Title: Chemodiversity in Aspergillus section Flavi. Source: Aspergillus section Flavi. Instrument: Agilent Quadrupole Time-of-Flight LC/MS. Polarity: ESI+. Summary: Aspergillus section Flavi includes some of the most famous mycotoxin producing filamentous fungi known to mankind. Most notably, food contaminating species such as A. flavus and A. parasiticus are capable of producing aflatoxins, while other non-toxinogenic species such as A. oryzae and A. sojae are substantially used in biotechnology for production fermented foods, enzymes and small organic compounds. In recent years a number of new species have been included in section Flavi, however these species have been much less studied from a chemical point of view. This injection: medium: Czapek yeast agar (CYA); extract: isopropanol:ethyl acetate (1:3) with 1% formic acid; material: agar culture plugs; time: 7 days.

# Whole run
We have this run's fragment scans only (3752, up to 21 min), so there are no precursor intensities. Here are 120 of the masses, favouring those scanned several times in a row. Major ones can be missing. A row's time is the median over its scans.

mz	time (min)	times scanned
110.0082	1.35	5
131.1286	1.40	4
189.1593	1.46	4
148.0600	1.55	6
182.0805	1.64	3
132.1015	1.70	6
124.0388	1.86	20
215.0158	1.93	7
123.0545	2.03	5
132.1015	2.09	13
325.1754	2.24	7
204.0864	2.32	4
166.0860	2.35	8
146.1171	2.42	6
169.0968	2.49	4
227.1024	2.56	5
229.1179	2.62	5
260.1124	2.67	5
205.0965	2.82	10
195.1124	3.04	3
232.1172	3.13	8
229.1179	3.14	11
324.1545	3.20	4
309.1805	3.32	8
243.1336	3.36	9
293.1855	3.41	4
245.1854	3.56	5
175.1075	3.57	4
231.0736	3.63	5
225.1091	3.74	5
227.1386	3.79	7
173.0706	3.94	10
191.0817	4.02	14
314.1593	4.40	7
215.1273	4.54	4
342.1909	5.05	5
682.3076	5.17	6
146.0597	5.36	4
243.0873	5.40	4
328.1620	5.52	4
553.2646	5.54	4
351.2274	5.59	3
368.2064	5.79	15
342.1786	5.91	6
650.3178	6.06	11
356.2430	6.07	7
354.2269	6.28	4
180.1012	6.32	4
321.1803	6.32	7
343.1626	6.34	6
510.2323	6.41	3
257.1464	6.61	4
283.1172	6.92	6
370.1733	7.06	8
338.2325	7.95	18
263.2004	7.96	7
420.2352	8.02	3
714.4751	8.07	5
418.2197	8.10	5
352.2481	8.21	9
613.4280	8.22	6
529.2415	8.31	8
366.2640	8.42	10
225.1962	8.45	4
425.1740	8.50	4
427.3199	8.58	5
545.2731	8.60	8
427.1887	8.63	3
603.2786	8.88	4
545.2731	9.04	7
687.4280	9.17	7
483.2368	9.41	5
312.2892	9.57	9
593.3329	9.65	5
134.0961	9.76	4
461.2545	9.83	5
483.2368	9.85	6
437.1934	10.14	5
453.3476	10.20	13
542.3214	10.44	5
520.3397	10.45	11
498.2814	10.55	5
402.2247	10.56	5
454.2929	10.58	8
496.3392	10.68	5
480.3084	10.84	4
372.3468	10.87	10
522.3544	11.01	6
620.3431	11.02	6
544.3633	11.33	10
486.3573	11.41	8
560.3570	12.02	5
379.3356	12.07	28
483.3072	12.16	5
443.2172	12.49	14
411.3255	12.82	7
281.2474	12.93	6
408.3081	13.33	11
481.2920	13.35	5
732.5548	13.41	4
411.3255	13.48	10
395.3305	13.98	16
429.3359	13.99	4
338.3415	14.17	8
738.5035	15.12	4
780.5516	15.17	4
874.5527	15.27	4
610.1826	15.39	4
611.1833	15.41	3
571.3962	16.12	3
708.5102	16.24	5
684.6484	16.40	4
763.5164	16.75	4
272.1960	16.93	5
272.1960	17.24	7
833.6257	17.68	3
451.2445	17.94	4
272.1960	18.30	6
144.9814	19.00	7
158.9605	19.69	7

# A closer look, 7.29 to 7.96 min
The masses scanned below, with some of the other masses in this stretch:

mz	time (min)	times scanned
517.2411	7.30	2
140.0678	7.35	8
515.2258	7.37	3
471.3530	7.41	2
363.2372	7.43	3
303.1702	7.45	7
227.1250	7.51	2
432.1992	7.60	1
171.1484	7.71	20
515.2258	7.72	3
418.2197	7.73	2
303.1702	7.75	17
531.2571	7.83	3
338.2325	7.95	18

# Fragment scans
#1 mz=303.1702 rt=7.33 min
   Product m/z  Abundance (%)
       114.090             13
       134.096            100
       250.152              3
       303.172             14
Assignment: Ion C17H23N2O3+, likely [M+H-H2O]+ of C17H24N2O4; structure open. This scan alone may not settle the call.
Possible structures for C17H24N2O4 [M+H-H2O]+ (probability):
0.17 CC(=O)NC(C(=O)N(C)C(Cc1ccccc1)C(=O)O)C(C)C (in silico)
0.83 something else
Peak assignments:
114.090 C6H12NO+ (loss of C11H11NO2)
134.096 C9H12N+ (loss of C8H11NO3)
303.172 C17H23N2O3+ precursor

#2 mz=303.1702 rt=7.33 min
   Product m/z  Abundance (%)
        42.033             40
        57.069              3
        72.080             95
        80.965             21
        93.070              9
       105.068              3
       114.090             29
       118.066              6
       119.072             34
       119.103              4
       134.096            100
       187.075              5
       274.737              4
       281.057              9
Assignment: Ion formula C17H23N2O3+; adduct and structure open.
Peak assignments:
42.033 C2H4N+
72.080 C4H10N+
93.070 C7H9+
114.090 C6H12NO+ (loss of C11H11NO2)
118.066 C8H8N+ (loss of C9H15NO3)
119.072 C8H9N+•
134.096 C9H12N+ (loss of C8H11NO3)
187.075 C12H11O2+ (loss of C5H12N2O)

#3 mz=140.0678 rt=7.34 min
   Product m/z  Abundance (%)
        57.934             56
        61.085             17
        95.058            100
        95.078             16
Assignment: Ion formula probably C5H11NNaO2+. This scan alone may not settle the call. Much of the strong signal is not assigned to this ion.

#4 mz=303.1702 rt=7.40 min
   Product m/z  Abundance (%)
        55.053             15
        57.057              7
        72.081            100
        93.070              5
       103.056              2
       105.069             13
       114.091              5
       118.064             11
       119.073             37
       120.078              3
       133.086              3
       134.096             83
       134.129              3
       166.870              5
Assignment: Ion formula C17H23N2O3+; adduct and structure open.
Peak assignments:
55.053 C4H7+
72.081 C4H10N+
93.070 C7H9+
105.069 C8H9+ (loss of C9H14N2O3)
114.091 C6H12NO+ (loss of C11H11NO2)
118.064 C8H8N+ (loss of C9H15NO3)
119.073 C8H9N+•
134.096 C9H12N+ (loss of C8H11NO3)

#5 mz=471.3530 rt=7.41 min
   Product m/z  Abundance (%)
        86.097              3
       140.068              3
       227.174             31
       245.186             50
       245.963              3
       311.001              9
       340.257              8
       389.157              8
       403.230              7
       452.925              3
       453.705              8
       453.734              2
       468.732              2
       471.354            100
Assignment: Ion formula probably C24H47N4O5+.
Possible structures for C24H46N4O5 [M+H]+ (probability):
0.10 CC(C)CC(N)C(=O)NC(CC(C)C)C(=O)OC(=O)C(CC(C)C)NC(=O)C(N)CC(C)C
0.90 something else
Peak assignments:
86.097 C5H12N+
227.174 C12H23N2O2+
245.186 C12H25N2O3+
340.257 C18H34N3O3+ (loss of C6H13NO2)
471.354 C24H47N4O5+ precursor

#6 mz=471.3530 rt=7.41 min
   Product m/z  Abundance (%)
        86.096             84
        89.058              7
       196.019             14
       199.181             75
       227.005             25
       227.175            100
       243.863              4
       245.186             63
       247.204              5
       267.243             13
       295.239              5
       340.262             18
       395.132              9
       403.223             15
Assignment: Ion C24H47N4O5+, likely [M+H]+ of C24H46N4O5; structure open.
Peak assignments:
86.096 C5H12N+
199.181 C11H23N2O+
227.175 C12H23N2O2+
245.186 C12H25N2O3+
267.243 C16H31N2O+
340.262 C23H34NO+

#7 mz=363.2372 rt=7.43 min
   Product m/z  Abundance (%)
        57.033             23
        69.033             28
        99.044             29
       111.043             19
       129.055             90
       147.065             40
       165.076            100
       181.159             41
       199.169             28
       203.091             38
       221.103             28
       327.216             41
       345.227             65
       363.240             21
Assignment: Losses from the precursor: H2O to 345.227, 2 H2O to 327.216. Small ions: 129.055 C6H9O3+, 99.044 C5H7O2+, 57.033 C3H5O+. Candidate ion formulas, none certain: C19H31N4O3+, score 0.17.

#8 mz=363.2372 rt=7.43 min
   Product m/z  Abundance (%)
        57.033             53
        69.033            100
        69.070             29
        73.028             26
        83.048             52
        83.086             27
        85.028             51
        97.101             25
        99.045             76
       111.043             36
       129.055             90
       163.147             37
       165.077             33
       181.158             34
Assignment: Ion formula probably C18H35O7+.
Possible structures for C18H34O7 [M+H]+ (probability):
0.21 CCCCCCCCCCCC(=O)OC1OC(CO)C(O)C(O)C1O
0.79 something else
Peak assignments:
57.033 C3H5O+
69.033 C4H5O+
69.070 C5H9+
73.028 C3H5O2+
83.048 C5H7O+
83.086 C6H11+
85.028 C4H5O2+
97.101 C7H13+
129.055 C6H9O3+
163.147 C12H19+
181.158 C12H21O+ (loss of C6H14O6)

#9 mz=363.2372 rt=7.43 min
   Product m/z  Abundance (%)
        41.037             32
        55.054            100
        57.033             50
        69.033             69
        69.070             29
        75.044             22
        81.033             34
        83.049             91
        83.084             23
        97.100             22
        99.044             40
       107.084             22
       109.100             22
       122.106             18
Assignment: Ion formula probably C18H35O7+.
Peak assignments:
55.054 C4H7+
57.033 C3H5O+
69.033 C4H5O+
69.070 C5H9+
75.044 C3H7O2+
81.033 C5H5O+
83.049 C5H7O+
97.100 C7H13+
99.044 C5H7O2+
107.084 C8H11+

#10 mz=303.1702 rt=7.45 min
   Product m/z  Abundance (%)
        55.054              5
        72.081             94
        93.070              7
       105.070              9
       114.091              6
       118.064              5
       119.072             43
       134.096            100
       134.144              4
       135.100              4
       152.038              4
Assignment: Ion formula C17H23N2O3+; adduct and structure open.
Peak assignments:
55.054 C4H7+
72.081 C4H10N+
93.070 C7H9+
105.070 C8H9+ (loss of C9H14N2O3)
114.091 C6H12NO+ (loss of C11H11NO2)
119.072 C8H9N+•
134.096 C9H12N+ (loss of C8H11NO3)

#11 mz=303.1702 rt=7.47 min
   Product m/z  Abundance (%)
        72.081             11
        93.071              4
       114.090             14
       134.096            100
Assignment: Ion formula probably C17H23N2O3+.
Peak assignments:
72.081 C4H10N+
114.090 C6H12NO+ (loss of C11H11NO2)
134.096 C9H12N+ (loss of C8H11NO3)

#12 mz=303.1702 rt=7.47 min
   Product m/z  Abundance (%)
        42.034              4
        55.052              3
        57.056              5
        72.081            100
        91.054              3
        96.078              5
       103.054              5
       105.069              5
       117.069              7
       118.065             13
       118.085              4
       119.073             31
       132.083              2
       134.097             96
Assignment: Ion formula C17H23N2O3+; adduct and structure open.
Peak assignments:
72.081 C4H10N+
103.054 C8H7+
105.069 C8H9+ (loss of C9H14N2O3)
117.069 C9H9+ (loss of C8H14N2O3)
118.065 C8H8N+ (loss of C9H15NO3)
119.073 C8H9N+•
134.097 C9H12N+ (loss of C8H11NO3)

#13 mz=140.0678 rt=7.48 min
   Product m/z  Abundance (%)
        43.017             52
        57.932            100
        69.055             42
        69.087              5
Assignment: Ion formula probably C5H11NNaO2+. This scan alone may not settle the call. Much of the strong signal is not assigned to this ion.

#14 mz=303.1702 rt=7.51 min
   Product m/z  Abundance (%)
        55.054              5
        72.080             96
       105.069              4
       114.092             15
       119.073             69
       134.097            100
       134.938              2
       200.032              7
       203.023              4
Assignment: Ion formula C17H23N2O3+; adduct and structure open.
Peak assignments:
55.054 C4H7+
72.080 C4H10N+
114.092 C6H12NO+ (loss of C11H11NO2)
119.073 C8H9N+•
134.097 C9H12N+ (loss of C8H11NO3)

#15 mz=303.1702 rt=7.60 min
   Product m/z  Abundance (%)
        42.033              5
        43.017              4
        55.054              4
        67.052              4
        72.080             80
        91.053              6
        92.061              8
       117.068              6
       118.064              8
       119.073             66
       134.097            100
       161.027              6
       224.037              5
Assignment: Ion formula C17H23N2O3+; adduct and structure open.
Peak assignments:
42.033 C2H4N+
72.080 C4H10N+
91.053 C7H7+
118.064 C8H8N+ (loss of C9H15NO3)
119.073 C8H9N+•
134.097 C9H12N+ (loss of C8H11NO3)

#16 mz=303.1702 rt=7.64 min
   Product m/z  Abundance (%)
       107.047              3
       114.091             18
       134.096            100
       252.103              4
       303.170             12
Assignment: Ion formula probably C17H23N2O3+.
Peak assignments:
114.091 C6H12NO+ (loss of C11H11NO2)
134.096 C9H12N+ (loss of C8H11NO3)
303.170 C17H23N2O3+ precursor

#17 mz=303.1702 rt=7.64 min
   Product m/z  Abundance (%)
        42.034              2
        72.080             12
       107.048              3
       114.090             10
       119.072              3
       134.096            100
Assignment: Ion formula probably C17H23N2O3+.
Peak assignments:
72.080 C4H10N+
114.090 C6H12NO+ (loss of C11H11NO2)
134.096 C9H12N+ (loss of C8H11NO3)

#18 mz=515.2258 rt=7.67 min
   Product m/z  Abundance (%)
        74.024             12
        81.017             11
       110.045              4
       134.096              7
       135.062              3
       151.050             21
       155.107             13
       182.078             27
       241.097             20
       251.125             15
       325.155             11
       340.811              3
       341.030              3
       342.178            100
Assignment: Small ions: 155.107 C9H15O2+, 134.096 C9H12N+, 74.024 C2H4NO2+.

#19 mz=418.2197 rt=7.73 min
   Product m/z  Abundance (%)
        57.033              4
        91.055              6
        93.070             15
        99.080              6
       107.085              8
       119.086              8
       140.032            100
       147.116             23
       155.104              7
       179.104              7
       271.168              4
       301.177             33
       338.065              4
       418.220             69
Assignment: Ion C21H33NNaO6+, likely [M+Na]+ of C21H33NO6; structure open.
Peak assignments:
57.033 C3H5O+
91.055 C7H7+
93.070 C7H9+
99.080 C6H11O+
107.085 C8H11+
140.032 C4H7NNaO3+
147.116 C11H15+
155.104 C7H16NaO2+
179.104 C9H16NaO2+
271.168 C18H23O2+
301.177 C17H26NaO3+ (loss of C4H7NO3)
418.220 C21H33NNaO6+ precursor

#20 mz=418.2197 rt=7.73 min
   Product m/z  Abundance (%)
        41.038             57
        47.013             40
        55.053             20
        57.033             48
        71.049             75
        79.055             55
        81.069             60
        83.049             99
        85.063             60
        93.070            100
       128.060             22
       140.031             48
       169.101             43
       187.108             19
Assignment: Ion C21H33NNaO6+, likely [M+Na]+ of C21H33NO6; structure open. This scan alone may not settle the call.
Peak assignments:
41.038 C3H5+
47.013 CH3O2+
57.033 C3H5O+
71.049 C4H7O+
79.055 C6H7+
81.069 C6H9+
83.049 C5H7O+
93.070 C7H9+
140.031 C4H7NNaO3+
169.101 C13H13+
187.108 C11H16NaO+

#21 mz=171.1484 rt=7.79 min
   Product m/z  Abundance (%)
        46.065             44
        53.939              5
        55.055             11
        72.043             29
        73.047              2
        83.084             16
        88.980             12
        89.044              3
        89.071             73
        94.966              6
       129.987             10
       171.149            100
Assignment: Ion C9H19N2O+, likely [M+H]+ of C9H18N2O; structure open. Class: Organic carbonic acids and derivatives. This scan alone may not settle the call.
Possible structures for C9H18N2O [M+H]+ (probability):
0.35 3-Cyclohexyl-1,1-dimethylurea, CN(C)C(=O)NC1CCCCC1
0.65 something else
Peak assignments:
46.065 C2H8N+ (loss of C7H11NO)
72.043 C3H6NO+ (loss of C6H13N)
89.071 C3H9N2O+ (loss of C6H10)
171.149 C9H19N2O+ precursor

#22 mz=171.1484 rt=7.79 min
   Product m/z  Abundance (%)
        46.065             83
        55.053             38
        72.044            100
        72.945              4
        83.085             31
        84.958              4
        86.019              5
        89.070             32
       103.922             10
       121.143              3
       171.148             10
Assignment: Likely 3-Cyclohexyl-1,1-dimethylurea, CN(C)C(=O)NC1CCCCC1 (C9H18N2O, [M+H]+). Class: Organic carbonic acids and derivatives.
Possible structures for C9H18N2O [M+H]+ (probability):
0.74 3-Cyclohexyl-1,1-dimethylurea, CN(C)C(=O)NC1CCCCC1
0.26 something else
Peak assignments:
46.065 C2H8N+ (loss of C7H11NO)
55.053 C4H7+ (loss of C5H12N2O)
72.044 C3H6NO+ (loss of C6H13N)
83.085 C6H11+ (loss of C3H8N2O)
89.070 C3H9N2O+ (loss of C6H10)
171.148 C9H19N2O+ precursor

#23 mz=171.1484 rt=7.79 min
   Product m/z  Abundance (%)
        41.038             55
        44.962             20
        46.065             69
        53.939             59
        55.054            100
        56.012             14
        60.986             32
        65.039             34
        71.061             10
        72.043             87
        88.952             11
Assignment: Likely 3-Cyclohexyl-1,1-dimethylurea, CN(C)C(=O)NC1CCCCC1 (C9H18N2O, [M+H]+). Class: Organic carbonic acids and derivatives. This scan alone may not settle the call.
Possible structures for C9H18N2O [M+H]+ (probability):
0.86 3-Cyclohexyl-1,1-dimethylurea, CN(C)C(=O)NC1CCCCC1
0.14 something else
Peak assignments:
41.038 C3H5+ (loss of C6H14N2O)
46.065 C2H8N+ (loss of C7H11NO)
55.054 C4H7+ (loss of C5H12N2O)
56.012 C2H2NO+ (loss of C7H17N)
65.039 C5H5+
71.061 C3H7N2+ (loss of C6H12O)

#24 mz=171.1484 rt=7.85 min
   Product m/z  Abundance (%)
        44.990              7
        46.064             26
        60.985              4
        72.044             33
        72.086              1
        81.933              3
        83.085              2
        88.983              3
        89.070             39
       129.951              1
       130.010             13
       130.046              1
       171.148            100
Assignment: Ion C9H19N2O+, likely [M+H]+ of C9H18N2O; structure open. This scan alone may not settle the call.
Possible structures for C9H18N2O [M+H]+ (probability):
0.35 3-Cyclohexyl-1,1-dimethylurea, CN(C)C(=O)NC1CCCCC1
0.65 something else
Peak assignments:
46.064 C2H8N+ (loss of C7H11NO)
72.044 C3H6NO+ (loss of C6H13N)
89.070 C3H9N2O+ (loss of C6H10)
171.148 C9H19N2O+ precursor

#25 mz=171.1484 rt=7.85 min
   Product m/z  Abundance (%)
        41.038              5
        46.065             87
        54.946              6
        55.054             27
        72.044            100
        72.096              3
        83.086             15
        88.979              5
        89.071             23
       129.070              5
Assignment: Likely 3-Cyclohexyl-1,1-dimethylurea, CN(C)C(=O)NC1CCCCC1 (C9H18N2O, [M+H]+).
Possible structures for C9H18N2O [M+H]+ (probability):
0.74 3-Cyclohexyl-1,1-dimethylurea, CN(C)C(=O)NC1CCCCC1
0.26 something else
Peak assignments:
41.038 C3H5+ (loss of C6H14N2O)
46.065 C2H8N+ (loss of C7H11NO)
55.054 C4H7+ (loss of C5H12N2O)
72.044 C3H6NO+ (loss of C6H13N)
83.086 C6H11+ (loss of C3H8N2O)
89.071 C3H9N2O+ (loss of C6H10)

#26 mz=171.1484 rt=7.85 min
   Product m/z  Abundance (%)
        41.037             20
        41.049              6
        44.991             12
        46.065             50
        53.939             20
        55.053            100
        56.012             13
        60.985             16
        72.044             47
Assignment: Likely 3-Cyclohexyl-1,1-dimethylurea, CN(C)C(=O)NC1CCCCC1 (C9H18N2O, [M+H]+). This scan alone may not settle the call.
Possible structures for C9H18N2O [M+H]+ (probability):
0.86 3-Cyclohexyl-1,1-dimethylurea, CN(C)C(=O)NC1CCCCC1
0.14 something else
Peak assignments:
46.065 C2H8N+ (loss of C7H11NO)
55.053 C4H7+ (loss of C5H12N2O)
72.044 C3H6NO+ (loss of C6H13N)

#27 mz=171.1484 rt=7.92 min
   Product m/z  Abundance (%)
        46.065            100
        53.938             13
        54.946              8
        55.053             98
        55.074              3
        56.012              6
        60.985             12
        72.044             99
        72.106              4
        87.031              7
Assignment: Ion C9H19N2O+, likely [M+H]+ of C9H18N2O; structure open.
Possible structures for C9H18N2O [M+H]+ (probability):
0.28 3-Cyclohexyl-1,1-dimethylurea, CN(C)C(=O)NC1CCCCC1
0.72 something else
Peak assignments:
46.065 C2H8N+ (loss of C7H11NO)
55.053 C4H7+ (loss of C5H12N2O)
56.012 C2H2NO+ (loss of C7H17N)
72.044 C3H6NO+ (loss of C6H13N)

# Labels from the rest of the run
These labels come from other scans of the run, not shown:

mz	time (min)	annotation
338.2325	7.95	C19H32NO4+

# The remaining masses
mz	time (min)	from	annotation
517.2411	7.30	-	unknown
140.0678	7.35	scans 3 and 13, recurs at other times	tentatively C5H11NNaO2+ (the spectrum may be mixed) (perhaps background, or a peak's tail)
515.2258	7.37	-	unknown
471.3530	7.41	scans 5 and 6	probably C24H46N4O5 [M+H]+
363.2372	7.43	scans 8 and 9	tentatively C18H35O7+
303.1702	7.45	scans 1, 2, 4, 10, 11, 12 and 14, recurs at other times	probably C17H24N2O4 [M+H-H2O]+ (perhaps background, or a peak's tail)
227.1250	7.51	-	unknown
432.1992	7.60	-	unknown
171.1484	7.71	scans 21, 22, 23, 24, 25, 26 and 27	likely 3-Cyclohexyl-1,1-dimethylurea, C9H18N2O [M+H]+
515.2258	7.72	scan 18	unknown
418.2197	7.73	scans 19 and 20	probably C21H33NO6 [M+Na]+
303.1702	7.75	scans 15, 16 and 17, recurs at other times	C17H23N2O3+ (perhaps background, or a peak's tail)
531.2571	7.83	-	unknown